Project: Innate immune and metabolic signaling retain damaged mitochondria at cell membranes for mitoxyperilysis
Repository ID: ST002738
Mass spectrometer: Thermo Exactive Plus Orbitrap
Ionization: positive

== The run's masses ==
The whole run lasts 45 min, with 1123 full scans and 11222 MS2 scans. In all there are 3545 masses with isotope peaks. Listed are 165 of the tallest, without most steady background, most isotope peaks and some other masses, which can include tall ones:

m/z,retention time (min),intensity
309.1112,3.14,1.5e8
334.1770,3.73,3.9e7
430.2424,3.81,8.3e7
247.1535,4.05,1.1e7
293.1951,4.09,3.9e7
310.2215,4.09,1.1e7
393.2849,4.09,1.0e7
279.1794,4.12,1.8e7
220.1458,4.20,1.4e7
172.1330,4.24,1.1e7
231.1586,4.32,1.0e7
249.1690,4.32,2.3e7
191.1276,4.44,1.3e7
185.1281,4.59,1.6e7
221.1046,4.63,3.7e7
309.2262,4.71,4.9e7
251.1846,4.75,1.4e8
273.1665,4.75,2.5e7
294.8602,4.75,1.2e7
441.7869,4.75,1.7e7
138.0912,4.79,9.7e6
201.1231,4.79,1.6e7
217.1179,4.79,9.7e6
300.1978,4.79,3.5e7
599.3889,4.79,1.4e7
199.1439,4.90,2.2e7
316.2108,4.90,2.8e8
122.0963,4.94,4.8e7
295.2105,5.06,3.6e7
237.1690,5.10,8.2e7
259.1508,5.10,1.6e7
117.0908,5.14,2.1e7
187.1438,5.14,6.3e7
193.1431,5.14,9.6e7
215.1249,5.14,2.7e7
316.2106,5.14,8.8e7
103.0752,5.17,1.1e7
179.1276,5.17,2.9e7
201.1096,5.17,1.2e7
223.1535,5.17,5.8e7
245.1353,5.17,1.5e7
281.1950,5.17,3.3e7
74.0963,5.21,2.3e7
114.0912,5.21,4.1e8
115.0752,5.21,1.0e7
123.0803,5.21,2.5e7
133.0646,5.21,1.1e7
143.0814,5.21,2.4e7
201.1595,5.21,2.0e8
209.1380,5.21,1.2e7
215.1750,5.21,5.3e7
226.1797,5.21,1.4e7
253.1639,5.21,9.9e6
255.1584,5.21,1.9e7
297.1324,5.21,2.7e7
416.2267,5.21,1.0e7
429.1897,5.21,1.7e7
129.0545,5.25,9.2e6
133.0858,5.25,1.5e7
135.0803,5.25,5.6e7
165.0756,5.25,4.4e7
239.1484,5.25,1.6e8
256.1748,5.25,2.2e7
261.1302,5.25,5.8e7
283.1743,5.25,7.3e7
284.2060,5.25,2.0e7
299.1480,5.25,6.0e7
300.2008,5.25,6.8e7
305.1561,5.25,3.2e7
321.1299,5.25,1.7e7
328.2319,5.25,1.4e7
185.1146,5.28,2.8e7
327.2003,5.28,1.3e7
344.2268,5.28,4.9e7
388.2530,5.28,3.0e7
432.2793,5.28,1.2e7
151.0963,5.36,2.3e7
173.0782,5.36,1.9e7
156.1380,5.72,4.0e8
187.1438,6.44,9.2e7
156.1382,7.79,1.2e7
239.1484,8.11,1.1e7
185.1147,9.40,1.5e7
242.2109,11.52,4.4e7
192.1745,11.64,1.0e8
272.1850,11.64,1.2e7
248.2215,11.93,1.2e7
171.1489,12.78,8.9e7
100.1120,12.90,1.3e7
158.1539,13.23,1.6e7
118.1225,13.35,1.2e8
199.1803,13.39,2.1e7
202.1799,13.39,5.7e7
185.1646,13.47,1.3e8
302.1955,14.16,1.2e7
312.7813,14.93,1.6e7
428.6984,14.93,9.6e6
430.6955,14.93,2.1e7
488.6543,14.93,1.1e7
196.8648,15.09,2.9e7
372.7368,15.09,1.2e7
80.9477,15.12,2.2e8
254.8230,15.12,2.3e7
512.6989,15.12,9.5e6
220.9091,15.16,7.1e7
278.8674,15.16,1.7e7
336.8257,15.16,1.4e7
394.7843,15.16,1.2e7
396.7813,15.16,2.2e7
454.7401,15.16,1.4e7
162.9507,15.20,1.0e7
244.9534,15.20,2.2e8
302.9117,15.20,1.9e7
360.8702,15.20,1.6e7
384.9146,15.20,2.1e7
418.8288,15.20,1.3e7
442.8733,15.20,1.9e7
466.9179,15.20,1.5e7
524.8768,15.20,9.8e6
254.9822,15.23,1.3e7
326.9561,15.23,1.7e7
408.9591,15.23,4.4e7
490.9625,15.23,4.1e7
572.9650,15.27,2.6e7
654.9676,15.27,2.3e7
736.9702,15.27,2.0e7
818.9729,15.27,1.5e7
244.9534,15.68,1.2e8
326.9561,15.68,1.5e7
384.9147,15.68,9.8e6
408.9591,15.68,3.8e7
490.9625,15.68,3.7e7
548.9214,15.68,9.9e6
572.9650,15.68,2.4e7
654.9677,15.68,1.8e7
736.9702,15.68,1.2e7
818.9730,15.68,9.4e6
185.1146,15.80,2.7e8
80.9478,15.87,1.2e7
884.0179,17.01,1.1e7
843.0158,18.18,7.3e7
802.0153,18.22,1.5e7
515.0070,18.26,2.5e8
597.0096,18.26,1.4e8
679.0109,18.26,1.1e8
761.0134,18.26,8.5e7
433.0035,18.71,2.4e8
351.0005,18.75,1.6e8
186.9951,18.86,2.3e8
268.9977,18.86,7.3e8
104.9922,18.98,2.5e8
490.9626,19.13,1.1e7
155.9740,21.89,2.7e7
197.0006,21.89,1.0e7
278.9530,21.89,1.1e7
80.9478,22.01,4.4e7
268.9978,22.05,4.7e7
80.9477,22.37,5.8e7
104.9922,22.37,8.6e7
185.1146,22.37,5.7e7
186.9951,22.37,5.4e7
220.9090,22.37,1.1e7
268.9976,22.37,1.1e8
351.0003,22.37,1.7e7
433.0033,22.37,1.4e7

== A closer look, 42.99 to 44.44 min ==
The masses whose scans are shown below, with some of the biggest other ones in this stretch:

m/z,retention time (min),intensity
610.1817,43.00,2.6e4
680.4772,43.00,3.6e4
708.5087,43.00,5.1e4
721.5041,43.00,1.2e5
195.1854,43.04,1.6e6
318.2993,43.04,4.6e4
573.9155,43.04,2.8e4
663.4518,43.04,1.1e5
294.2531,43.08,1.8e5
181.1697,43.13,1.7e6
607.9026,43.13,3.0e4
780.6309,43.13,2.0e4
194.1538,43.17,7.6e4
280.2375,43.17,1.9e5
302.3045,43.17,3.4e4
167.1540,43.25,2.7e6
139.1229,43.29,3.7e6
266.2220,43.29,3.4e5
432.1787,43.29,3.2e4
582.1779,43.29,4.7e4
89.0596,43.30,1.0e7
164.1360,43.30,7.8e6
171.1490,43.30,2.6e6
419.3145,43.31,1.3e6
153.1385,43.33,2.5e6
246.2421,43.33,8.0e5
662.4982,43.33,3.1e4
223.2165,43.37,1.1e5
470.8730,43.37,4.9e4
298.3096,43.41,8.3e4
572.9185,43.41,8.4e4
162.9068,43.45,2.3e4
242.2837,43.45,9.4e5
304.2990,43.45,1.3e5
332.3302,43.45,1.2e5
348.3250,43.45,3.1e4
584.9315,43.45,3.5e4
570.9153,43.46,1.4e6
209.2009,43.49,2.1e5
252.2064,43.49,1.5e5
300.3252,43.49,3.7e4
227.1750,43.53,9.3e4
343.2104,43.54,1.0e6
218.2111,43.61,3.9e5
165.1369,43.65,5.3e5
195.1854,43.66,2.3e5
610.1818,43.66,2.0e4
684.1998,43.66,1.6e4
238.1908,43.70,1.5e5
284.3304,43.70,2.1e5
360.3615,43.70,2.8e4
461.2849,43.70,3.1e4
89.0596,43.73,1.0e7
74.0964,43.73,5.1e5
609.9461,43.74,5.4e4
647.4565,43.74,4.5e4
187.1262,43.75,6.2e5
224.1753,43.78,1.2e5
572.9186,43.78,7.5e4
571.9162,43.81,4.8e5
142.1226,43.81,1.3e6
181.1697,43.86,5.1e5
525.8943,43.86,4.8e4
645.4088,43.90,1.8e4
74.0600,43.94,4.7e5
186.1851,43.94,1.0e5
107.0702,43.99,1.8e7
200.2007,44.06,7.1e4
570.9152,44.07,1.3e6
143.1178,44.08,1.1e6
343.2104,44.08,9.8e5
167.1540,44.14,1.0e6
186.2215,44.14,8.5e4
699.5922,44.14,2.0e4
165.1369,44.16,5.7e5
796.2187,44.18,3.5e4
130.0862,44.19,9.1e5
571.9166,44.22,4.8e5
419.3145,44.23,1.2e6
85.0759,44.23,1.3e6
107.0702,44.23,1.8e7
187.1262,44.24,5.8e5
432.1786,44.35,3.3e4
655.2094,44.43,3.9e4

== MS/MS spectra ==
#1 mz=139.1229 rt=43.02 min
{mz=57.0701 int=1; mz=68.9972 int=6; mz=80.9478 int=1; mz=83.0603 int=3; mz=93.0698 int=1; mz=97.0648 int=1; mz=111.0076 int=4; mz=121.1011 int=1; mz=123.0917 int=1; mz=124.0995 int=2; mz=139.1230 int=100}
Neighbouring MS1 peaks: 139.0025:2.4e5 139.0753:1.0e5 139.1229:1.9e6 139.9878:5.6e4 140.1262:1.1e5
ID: Best ion formula, uncertain: C8H15N2+.

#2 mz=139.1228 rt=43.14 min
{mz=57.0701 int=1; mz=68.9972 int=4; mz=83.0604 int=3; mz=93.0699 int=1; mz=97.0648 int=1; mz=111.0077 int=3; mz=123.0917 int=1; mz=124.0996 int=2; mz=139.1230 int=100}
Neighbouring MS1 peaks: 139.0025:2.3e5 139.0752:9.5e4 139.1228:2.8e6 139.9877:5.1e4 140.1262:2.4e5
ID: Best ion formula, uncertain: C8H15N2+.

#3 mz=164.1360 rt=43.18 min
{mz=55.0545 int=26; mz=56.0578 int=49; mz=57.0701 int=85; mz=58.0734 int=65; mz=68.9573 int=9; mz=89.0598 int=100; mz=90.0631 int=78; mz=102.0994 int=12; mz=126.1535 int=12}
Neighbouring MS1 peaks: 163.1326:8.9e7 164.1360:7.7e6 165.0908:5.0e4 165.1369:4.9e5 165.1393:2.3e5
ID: No formula scored well. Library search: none.

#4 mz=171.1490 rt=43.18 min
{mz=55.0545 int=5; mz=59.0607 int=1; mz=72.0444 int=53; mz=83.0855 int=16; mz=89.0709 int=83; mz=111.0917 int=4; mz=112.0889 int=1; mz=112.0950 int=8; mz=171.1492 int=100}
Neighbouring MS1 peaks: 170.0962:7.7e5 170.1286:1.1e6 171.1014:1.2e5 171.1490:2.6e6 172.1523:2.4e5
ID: Likely formula C9H18N2O ([M+H]+, ion C9H19N2O+). Confidence 0.91.
Peaks:
171.1492 C9H19N2O+ precursor
111.0917 C6H11N2+ loss of C3H8O
89.0709 C3H9N2O+ loss of C6H10
83.0855 C6H11+ loss of C3H8N2O
72.0444 C3H6NO+ loss of C6H13N
55.0545 C4H7+ loss of C5H12N2O
Ranked candidates for C9H18N2O [M+H]+:
3-Cyclohexyl-1,1-dimethylurea, CN(C)C(=O)NC1CCCCC1: 0.28
none of these: 0.72

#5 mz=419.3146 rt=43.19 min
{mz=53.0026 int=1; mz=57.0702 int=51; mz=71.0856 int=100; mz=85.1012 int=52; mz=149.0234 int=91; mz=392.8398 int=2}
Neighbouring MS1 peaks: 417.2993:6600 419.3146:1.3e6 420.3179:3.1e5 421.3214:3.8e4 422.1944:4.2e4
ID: Ion C26H43O4+; neutral C26H42O4, RDBE 6; structure open.
Peaks:
149.0234 C8H5O3+
85.1012 C6H13+
71.0856 C5H11+
57.0702 C4H9+

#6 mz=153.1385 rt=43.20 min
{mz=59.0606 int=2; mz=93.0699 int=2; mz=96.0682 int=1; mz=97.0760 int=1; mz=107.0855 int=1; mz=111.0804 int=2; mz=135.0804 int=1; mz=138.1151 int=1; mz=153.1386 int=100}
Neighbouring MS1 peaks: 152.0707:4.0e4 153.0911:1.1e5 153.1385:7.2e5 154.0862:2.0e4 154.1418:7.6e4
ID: Best ion formula, uncertain: C9H17N2+. Confidence 0.71.
Peaks:
153.1386 C9H17N2+ precursor
107.0855 C8H11+ loss of CH6N2
97.0760 C5H9N2+ loss of C4H8
93.0699 C7H9+ loss of C2H8N2
59.0606 C2H7N2+ loss of C7H10

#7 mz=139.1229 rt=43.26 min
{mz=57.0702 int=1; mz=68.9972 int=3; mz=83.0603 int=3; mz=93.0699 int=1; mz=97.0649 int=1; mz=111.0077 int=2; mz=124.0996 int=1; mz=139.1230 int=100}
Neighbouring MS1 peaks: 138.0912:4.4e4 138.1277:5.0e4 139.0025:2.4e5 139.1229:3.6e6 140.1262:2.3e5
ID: Best ion formula, uncertain: C8H15N2+.

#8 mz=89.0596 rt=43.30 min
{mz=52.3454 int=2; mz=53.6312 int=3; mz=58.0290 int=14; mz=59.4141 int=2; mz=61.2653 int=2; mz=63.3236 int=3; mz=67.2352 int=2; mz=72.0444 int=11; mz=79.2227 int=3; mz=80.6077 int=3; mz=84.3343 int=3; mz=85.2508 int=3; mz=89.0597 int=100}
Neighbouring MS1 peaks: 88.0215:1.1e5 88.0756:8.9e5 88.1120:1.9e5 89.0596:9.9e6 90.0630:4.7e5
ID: Composition C4H9O2+; not identified further. May be an in-source fragment.

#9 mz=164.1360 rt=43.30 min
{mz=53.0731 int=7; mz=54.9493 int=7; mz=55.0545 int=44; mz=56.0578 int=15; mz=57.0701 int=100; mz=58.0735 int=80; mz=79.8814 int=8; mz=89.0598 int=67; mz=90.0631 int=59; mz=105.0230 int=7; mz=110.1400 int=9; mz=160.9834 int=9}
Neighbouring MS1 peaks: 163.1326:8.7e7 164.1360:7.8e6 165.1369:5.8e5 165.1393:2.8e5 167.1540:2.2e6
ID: No formula scored well. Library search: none.

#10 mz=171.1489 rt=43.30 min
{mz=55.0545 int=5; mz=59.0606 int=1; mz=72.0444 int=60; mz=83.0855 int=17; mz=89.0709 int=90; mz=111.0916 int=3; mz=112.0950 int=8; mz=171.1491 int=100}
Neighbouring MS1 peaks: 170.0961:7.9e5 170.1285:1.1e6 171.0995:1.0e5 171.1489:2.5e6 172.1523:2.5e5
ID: Likely formula C9H18N2O ([M+H]+, ion C9H19N2O+). Confidence 0.91.
Peaks:
171.1491 C9H19N2O+ precursor
89.0709 C3H9N2O+ loss of C6H10
83.0855 C6H11+ loss of C3H8N2O
72.0444 C3H6NO+ loss of C6H13N
55.0545 C4H7+ loss of C5H12N2O
Ranked candidates for C9H18N2O [M+H]+:
3-Cyclohexyl-1,1-dimethylurea, CN(C)C(=O)NC1CCCCC1: 0.28
none of these: 0.72

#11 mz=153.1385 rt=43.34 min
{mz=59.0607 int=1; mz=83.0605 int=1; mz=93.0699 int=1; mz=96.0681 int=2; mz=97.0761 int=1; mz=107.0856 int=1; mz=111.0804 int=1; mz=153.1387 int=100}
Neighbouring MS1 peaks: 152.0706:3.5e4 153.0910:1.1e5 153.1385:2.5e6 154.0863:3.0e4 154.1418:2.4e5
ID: Best ion formula, uncertain: C9H17N2+. Confidence 0.71.
Peaks:
153.1387 C9H17N2+ precursor
107.0856 C8H11+ loss of CH6N2
97.0761 C5H9N2+ loss of C4H8
93.0699 C7H9+ loss of C2H8N2
83.0605 C4H7N2+ loss of C5H10
59.0607 C2H7N2+ loss of C7H10

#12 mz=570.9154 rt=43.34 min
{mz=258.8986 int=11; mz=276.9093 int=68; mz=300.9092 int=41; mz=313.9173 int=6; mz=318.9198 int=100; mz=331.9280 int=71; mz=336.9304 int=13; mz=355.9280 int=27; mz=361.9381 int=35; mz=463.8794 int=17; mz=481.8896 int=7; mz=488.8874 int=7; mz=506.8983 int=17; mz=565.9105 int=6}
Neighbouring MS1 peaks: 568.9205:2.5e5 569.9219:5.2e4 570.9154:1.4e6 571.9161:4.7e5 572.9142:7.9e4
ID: Reads as inorganic or metal-containing ion. Confidence 0.80.

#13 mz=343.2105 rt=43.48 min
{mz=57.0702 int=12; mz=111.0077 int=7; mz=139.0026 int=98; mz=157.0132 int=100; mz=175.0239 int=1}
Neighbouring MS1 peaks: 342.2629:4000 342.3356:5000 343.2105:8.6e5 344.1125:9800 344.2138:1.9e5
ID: Tentatively tributyl (Z)-prop-1-ene-1,2,3-tricarboxylate, CCCCOC(=O)C=C(CC(=O)OCCCC)C(=O)OCCCC or a related isomer (C18H30O6, [M+H]+). Confidence 0.53. Likely class: Carboxylic acids and derivatives.
Peaks:
157.0132 C6H5O5+ loss of C12H26O
111.0077 C5H3O3+
57.0702 C4H9+

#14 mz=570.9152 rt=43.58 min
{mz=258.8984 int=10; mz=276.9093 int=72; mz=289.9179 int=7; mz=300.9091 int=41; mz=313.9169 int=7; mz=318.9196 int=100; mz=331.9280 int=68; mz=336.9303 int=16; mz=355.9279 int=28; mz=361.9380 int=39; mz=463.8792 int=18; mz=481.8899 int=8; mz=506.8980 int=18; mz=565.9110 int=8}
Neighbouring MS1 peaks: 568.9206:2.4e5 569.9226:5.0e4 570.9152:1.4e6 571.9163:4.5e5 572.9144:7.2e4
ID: Reads as inorganic or metal-containing ion. Confidence 0.80.

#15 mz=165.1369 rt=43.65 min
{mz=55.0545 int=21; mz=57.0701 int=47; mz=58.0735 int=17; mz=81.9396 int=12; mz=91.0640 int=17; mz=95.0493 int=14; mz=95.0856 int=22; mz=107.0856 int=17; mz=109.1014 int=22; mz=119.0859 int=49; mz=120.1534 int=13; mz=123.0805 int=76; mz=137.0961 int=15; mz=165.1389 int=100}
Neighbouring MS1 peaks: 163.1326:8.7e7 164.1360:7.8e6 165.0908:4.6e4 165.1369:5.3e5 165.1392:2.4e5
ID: Low-mass fragments fit 109.1014 C8H13+, 107.0856 C8H11+, 95.0856 C7H11+, 57.0701 C4H9+, 55.0545 C4H7+. No formula scored well. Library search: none.

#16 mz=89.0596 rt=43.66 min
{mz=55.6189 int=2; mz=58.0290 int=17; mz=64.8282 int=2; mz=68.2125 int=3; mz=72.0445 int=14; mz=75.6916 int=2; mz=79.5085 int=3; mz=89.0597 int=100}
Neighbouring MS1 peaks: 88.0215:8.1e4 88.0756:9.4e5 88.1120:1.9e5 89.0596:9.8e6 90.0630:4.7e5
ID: Composition C4H9O2+; not identified further. May be an in-source fragment.

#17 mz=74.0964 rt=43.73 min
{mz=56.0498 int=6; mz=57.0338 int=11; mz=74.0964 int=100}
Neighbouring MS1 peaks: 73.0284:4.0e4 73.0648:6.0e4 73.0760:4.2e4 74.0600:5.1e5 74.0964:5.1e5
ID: Best ion formula, uncertain: C4H12N+. This scan alone may not settle the call. The spectrum may be mixed.

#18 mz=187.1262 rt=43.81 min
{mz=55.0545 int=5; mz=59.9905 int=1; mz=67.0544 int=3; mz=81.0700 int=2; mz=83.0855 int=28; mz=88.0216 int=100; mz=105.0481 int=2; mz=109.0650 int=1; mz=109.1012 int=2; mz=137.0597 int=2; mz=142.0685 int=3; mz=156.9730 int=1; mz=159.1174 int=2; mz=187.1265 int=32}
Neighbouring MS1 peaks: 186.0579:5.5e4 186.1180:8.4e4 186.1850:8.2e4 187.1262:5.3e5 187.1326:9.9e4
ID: [M+H]+ of C9H18N2S, probably 3-cyclohexyl-1,1-dimethylthiourea, CN(C)C(=S)NC1CCCCC1. Confidence 0.74.
Peaks:
187.1265 C9H19N2S+ precursor
88.0216 C3H6NS+ loss of C6H13N
83.0855 C6H11+ loss of C3H8N2S
55.0545 C4H7+ loss of C5H12N2S
Ranked candidates for C9H18N2S [M+H]+:
3-cyclohexyl-1,1-dimethylthiourea, CN(C)C(=S)NC1CCCCC1: 0.74
none of these: 0.26

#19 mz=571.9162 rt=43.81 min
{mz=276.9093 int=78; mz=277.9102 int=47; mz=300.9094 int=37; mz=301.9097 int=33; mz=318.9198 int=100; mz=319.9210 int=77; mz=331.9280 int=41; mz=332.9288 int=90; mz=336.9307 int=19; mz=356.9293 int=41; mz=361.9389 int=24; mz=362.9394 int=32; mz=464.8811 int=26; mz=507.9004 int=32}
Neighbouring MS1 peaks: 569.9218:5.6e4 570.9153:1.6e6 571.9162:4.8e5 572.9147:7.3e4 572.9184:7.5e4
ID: Reads as inorganic or metal-containing ion. Confidence 0.80.

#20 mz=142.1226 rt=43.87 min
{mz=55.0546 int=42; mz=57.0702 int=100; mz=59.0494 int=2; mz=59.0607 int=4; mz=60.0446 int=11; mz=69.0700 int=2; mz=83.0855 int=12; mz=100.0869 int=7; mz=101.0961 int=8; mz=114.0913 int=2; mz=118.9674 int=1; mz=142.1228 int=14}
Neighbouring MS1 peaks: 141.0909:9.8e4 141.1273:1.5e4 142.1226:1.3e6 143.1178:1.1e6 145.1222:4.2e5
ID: Best ion formula, uncertain: C8H16NO+. Confidence 0.80.
Peaks:
142.1228 C8H16NO+ precursor
101.0961 C6H13O+ loss of C2H3N
83.0855 C6H11+ loss of C2H5NO
60.0446 C2H6NO+ loss of C6H10
57.0702 C4H9+ loss of C4H7NO
55.0546 C4H7+ loss of C4H9NO

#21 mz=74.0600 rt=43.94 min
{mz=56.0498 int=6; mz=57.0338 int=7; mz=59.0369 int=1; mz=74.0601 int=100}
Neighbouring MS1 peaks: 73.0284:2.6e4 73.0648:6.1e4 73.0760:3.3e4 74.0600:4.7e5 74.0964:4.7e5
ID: Likely formula C3H7NO ([M+H]+, ion C3H8NO+). Confidence 0.98.
Peaks:
74.0601 C3H8NO+ precursor
57.0338 C3H5O+ loss of NH3
56.0498 C3H6N+ loss of H2O
Ranked candidates for C3H7NO [M+H]+:
Propanamide, CCC(N)=O: 0.37
Aminoacetone, CC(=O)CN: 0.20
none of these: 0.43

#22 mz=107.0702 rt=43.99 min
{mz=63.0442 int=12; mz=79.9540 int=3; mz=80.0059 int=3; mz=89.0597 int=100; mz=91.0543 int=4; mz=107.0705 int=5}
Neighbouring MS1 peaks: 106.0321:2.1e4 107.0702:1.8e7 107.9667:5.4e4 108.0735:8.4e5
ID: [M+H]+ of C4H10O3, probably Diethylene glycol, OCCOCCO. Confidence 0.71. Likely class: Organooxygen compounds.
Peaks:
107.0705 C4H11O3+ precursor
89.0597 C4H9O2+ loss of H2O
63.0442 C2H7O2+ loss of C2H4O
Ranked candidates for C4H10O3 [M+H]+:
Diethylene glycol, OCCOCCO: 0.71
none of these: 0.29

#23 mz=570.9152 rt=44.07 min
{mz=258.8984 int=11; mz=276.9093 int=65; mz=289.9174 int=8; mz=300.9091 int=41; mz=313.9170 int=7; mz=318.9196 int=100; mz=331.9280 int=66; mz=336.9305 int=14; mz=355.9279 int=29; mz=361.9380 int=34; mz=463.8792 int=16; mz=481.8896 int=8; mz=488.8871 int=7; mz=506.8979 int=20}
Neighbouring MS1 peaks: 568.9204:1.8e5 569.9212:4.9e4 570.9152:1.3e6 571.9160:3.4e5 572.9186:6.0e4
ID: Reads as inorganic or metal-containing ion. Confidence 0.80.

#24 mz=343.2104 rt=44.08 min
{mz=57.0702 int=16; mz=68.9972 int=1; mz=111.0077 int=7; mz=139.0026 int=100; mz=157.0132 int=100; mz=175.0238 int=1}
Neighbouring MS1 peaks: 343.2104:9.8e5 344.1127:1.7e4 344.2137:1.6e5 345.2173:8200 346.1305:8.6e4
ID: Tentatively tributyl (Z)-prop-1-ene-1,2,3-tricarboxylate, CCCCOC(=O)C=C(CC(=O)OCCCC)C(=O)OCCCC or a related isomer (C18H30O6, [M+H]+). Confidence 0.53. Likely class: Carboxylic acids and derivatives.
Peaks:
157.0132 C6H5O5+ loss of C12H26O
111.0077 C5H3O3+
57.0702 C4H9+

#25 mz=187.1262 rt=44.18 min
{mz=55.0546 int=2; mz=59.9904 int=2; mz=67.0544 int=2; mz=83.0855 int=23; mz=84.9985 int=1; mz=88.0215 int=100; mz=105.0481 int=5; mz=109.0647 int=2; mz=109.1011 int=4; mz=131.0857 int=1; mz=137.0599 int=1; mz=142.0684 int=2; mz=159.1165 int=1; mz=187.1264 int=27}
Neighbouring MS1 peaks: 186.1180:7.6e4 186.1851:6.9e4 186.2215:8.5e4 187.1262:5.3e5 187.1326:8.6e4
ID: [M+H]+ of C9H18N2S, probably 3-cyclohexyl-1,1-dimethylthiourea, CN(C)C(=S)NC1CCCCC1. Confidence 0.74.
Peaks:
187.1264 C9H19N2S+ precursor
109.1011 C8H13+ loss of CH6N2S
105.0481 C3H9N2S+ loss of C6H10
88.0215 C3H6NS+ loss of C6H13N
83.0855 C6H11+ loss of C3H8N2S
Ranked candidates for C9H18N2S [M+H]+:
3-cyclohexyl-1,1-dimethylthiourea, CN(C)C(=S)NC1CCCCC1: 0.74
none of these: 0.26

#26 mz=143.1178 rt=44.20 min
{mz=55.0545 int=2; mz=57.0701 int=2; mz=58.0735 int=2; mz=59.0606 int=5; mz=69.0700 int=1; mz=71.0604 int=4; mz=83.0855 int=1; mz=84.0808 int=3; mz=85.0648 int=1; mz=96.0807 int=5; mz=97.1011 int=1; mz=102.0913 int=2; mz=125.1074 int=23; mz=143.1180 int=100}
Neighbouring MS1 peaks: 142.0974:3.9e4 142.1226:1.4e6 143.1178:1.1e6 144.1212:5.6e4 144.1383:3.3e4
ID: Composition C7H15N2O+; not identified further. Confidence 0.92.
Peaks:
143.1180 C7H15N2O+ precursor
125.1074 C7H13N2+ loss of H2O
102.0913 C5H12NO+ loss of C2H3N
96.0807 C6H10N+ loss of CH5NO
84.0808 C5H10N+ loss of C2H5NO
71.0604 C3H7N2+ loss of C4H8O
59.0606 C2H7N2+ loss of C5H8O
57.0701 C4H9+ loss of C3H6N2O
55.0545 C4H7+ loss of C3H8N2O

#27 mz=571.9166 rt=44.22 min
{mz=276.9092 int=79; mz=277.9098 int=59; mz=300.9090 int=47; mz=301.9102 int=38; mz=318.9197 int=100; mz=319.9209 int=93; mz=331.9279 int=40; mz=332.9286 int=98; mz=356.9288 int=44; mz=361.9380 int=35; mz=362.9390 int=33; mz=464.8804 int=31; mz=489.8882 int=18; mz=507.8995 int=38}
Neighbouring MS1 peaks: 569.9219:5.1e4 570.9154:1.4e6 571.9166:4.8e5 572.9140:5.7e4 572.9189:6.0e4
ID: Reads as inorganic or metal-containing ion. Confidence 0.80.

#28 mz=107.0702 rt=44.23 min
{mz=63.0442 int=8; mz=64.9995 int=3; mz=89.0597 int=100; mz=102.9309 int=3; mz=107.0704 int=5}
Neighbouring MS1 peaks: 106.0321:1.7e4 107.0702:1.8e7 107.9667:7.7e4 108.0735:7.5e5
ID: Composition C4H11O3+; not identified further. Confidence 1.00.
Peaks:
107.0704 C4H11O3+ precursor
89.0597 C4H9O2+ loss of H2O
63.0442 C2H7O2+ loss of C2H4O
Ranked candidates for C4H10O3 [M+H]+:
Diethylene glycol, OCCOCCO: 0.11
1,2,4-Butanetriol, OCCC(O)CO: 0.09
3-methoxypropane-1,2-diol, COCC(O)CO: 0.04
none of these: 0.76

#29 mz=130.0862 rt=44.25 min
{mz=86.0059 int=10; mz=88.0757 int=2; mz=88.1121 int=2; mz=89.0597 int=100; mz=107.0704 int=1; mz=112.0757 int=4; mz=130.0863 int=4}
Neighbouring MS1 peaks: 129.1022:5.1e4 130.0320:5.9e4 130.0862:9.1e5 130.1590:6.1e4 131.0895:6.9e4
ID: Composition C6H12NO2+; not identified further. Confidence 0.98.
Peaks:
130.0863 C6H12NO2+ precursor
89.0597 C4H9O2+ loss of C2H3N

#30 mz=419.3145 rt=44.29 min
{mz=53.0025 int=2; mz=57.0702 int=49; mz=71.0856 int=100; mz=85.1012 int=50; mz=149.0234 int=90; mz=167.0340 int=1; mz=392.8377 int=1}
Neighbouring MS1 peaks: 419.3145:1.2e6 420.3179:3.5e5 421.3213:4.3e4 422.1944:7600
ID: The ion is best explained as C26H43O4+.
Peaks:
149.0234 C8H5O3+
85.1012 C6H13+
71.0856 C5H11+
57.0702 C4H9+

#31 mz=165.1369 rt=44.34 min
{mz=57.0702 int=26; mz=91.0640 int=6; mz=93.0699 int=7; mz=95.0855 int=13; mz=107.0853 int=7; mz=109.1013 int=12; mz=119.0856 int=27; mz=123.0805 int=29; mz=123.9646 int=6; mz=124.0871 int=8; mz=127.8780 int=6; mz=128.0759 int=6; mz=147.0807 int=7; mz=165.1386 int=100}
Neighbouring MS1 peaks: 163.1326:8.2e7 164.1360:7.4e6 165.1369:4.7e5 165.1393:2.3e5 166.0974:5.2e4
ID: Low-mass fragments fit 119.0856 C9H11+, 109.1013 C8H13+, 107.0853 C8H11+, 95.0855 C7H11+, 93.0699 C7H9+, 57.0702 C4H9+. No formula scored well. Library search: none.

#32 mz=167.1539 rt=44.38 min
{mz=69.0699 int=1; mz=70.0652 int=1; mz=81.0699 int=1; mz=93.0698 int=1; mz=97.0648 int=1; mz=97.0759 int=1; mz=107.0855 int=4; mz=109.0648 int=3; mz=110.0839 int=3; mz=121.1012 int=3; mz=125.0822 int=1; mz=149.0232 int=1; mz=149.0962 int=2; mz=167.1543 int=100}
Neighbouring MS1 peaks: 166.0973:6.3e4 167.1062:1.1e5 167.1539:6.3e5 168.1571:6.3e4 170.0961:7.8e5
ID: Composition C10H19N2+; not identified further. Confidence 0.97.
Peaks:
167.1543 C10H19N2+ precursor
121.1012 C9H13+ loss of CH6N2
107.0855 C8H11+ loss of C2H8N2
97.0759 C5H9N2+ loss of C5H10
93.0698 C7H9+ loss of C3H10N2
81.0699 C6H9+ loss of C4H10N2
70.0652 C4H8N+ loss of C6H11N
69.0699 C5H9+ loss of C5H10N2

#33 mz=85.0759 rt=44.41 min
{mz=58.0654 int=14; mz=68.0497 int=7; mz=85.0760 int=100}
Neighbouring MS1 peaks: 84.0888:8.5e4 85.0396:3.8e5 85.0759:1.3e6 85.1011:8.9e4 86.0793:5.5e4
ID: Likely formula C4H8N2 ([M+H]+, ion C4H9N2+). Confidence 0.71.
Peaks:
85.0760 C4H9N2+ precursor
68.0497 C4H6N+ loss of NH3
58.0654 C3H8N+ loss of HCN
Ranked candidates for C4H8N2 [M+H]+:
4-aminobutanenitrile, N#CCCCN: 0.06
2-methylpropane-1,3-diimine, CC(C=N)C=N: 0.04
none of these: 0.90

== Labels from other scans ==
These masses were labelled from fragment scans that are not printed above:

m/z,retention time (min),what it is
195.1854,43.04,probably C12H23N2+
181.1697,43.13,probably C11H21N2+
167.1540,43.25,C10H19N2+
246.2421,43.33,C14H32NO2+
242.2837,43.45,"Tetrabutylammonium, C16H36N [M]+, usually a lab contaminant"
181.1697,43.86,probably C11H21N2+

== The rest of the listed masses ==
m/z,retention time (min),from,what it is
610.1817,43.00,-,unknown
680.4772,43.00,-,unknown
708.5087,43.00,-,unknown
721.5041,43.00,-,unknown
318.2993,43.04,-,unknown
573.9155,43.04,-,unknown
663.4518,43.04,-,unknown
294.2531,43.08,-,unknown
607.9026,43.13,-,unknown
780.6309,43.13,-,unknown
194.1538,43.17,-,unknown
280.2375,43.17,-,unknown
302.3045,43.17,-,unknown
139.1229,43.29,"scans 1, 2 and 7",tentatively C8H15N2+
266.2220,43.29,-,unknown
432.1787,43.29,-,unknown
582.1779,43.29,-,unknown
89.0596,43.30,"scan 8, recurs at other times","probably C4H9O2+ (perhaps background, or a peak's tail)"
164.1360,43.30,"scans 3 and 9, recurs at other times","unknown (perhaps background, or a peak's tail)"
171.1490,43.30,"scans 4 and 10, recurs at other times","probably C9H18N2O [M+H]+ (perhaps background, or a peak's tail)"
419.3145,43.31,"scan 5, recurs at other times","C26H43O4+ (perhaps background, or a peak's tail)"
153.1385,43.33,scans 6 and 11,tentatively C9H17N2+
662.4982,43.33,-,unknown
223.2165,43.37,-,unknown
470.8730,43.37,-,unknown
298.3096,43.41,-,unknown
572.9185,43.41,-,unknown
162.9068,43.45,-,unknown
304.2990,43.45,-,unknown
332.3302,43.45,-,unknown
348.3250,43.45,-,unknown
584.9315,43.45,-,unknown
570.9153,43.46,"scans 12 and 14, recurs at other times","probably an inorganic or metal-containing ion (perhaps background, or a peak's tail)"
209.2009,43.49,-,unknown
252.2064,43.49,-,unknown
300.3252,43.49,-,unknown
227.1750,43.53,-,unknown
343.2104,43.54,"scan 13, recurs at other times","tentatively tributyl (Z)-prop-1-ene-1,2,3-tricarboxylate or an isomer, C18H30O6 [M+H]+, usually a lab contaminant (perhaps background, or a peak's tail)"
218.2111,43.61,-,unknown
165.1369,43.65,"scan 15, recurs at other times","unknown (perhaps background, or a peak's tail)"
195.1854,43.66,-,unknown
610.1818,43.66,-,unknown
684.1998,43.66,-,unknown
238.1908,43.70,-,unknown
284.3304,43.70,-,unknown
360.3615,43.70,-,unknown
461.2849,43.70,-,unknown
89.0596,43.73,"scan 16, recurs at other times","probably C4H9O2+ (perhaps background, or a peak's tail)"
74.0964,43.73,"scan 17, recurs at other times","tentatively C4H12N+ (the spectrum may be mixed) (perhaps background, or a peak's tail)"
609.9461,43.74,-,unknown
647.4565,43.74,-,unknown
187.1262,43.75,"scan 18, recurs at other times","likely 3-cyclohexyl-1,1-dimethylthiourea, C9H18N2S [M+H]+ (perhaps background, or a peak's tail)"
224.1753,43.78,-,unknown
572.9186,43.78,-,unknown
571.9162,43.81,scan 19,probably an inorganic or metal-containing ion
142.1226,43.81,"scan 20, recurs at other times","tentatively C8H16NO+ (perhaps background, or a peak's tail)"
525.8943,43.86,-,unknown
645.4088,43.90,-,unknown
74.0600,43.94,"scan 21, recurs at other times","probably C3H7NO [M+H]+ (perhaps background, or a peak's tail)"
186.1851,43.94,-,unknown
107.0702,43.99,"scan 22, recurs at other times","likely Diethylene glycol, C4H10O3 [M+H]+, usually a lab contaminant (perhaps background, or a peak's tail)"
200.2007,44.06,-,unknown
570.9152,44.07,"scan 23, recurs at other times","probably an inorganic or metal-containing ion (perhaps background, or a peak's tail)"
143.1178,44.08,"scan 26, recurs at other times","C7H15N2O+ (perhaps background, or a peak's tail)"
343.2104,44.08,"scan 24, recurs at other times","tentatively tributyl (Z)-prop-1-ene-1,2,3-tricarboxylate or an isomer, C18H30O6 [M+H]+, usually a lab contaminant (perhaps background, or a peak's tail)"
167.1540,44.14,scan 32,C10H19N2+
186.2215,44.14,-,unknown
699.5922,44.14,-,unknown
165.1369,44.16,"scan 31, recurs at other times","unknown (perhaps background, or a peak's tail)"
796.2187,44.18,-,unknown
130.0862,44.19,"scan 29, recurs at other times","C6H12NO2+ (perhaps background, or a peak's tail)"
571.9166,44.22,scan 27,probably an inorganic or metal-containing ion
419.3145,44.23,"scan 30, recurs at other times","C26H43O4+ (perhaps background, or a peak's tail)"
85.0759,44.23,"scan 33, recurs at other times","probably C4H8N2 [M+H]+ (perhaps background, or a peak's tail)"
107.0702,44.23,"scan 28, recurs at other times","C4H11O3+ (perhaps background, or a peak's tail)"
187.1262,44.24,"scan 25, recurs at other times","likely 3-cyclohexyl-1,1-dimethylthiourea, C9H18N2S [M+H]+ (perhaps background, or a peak's tail)"
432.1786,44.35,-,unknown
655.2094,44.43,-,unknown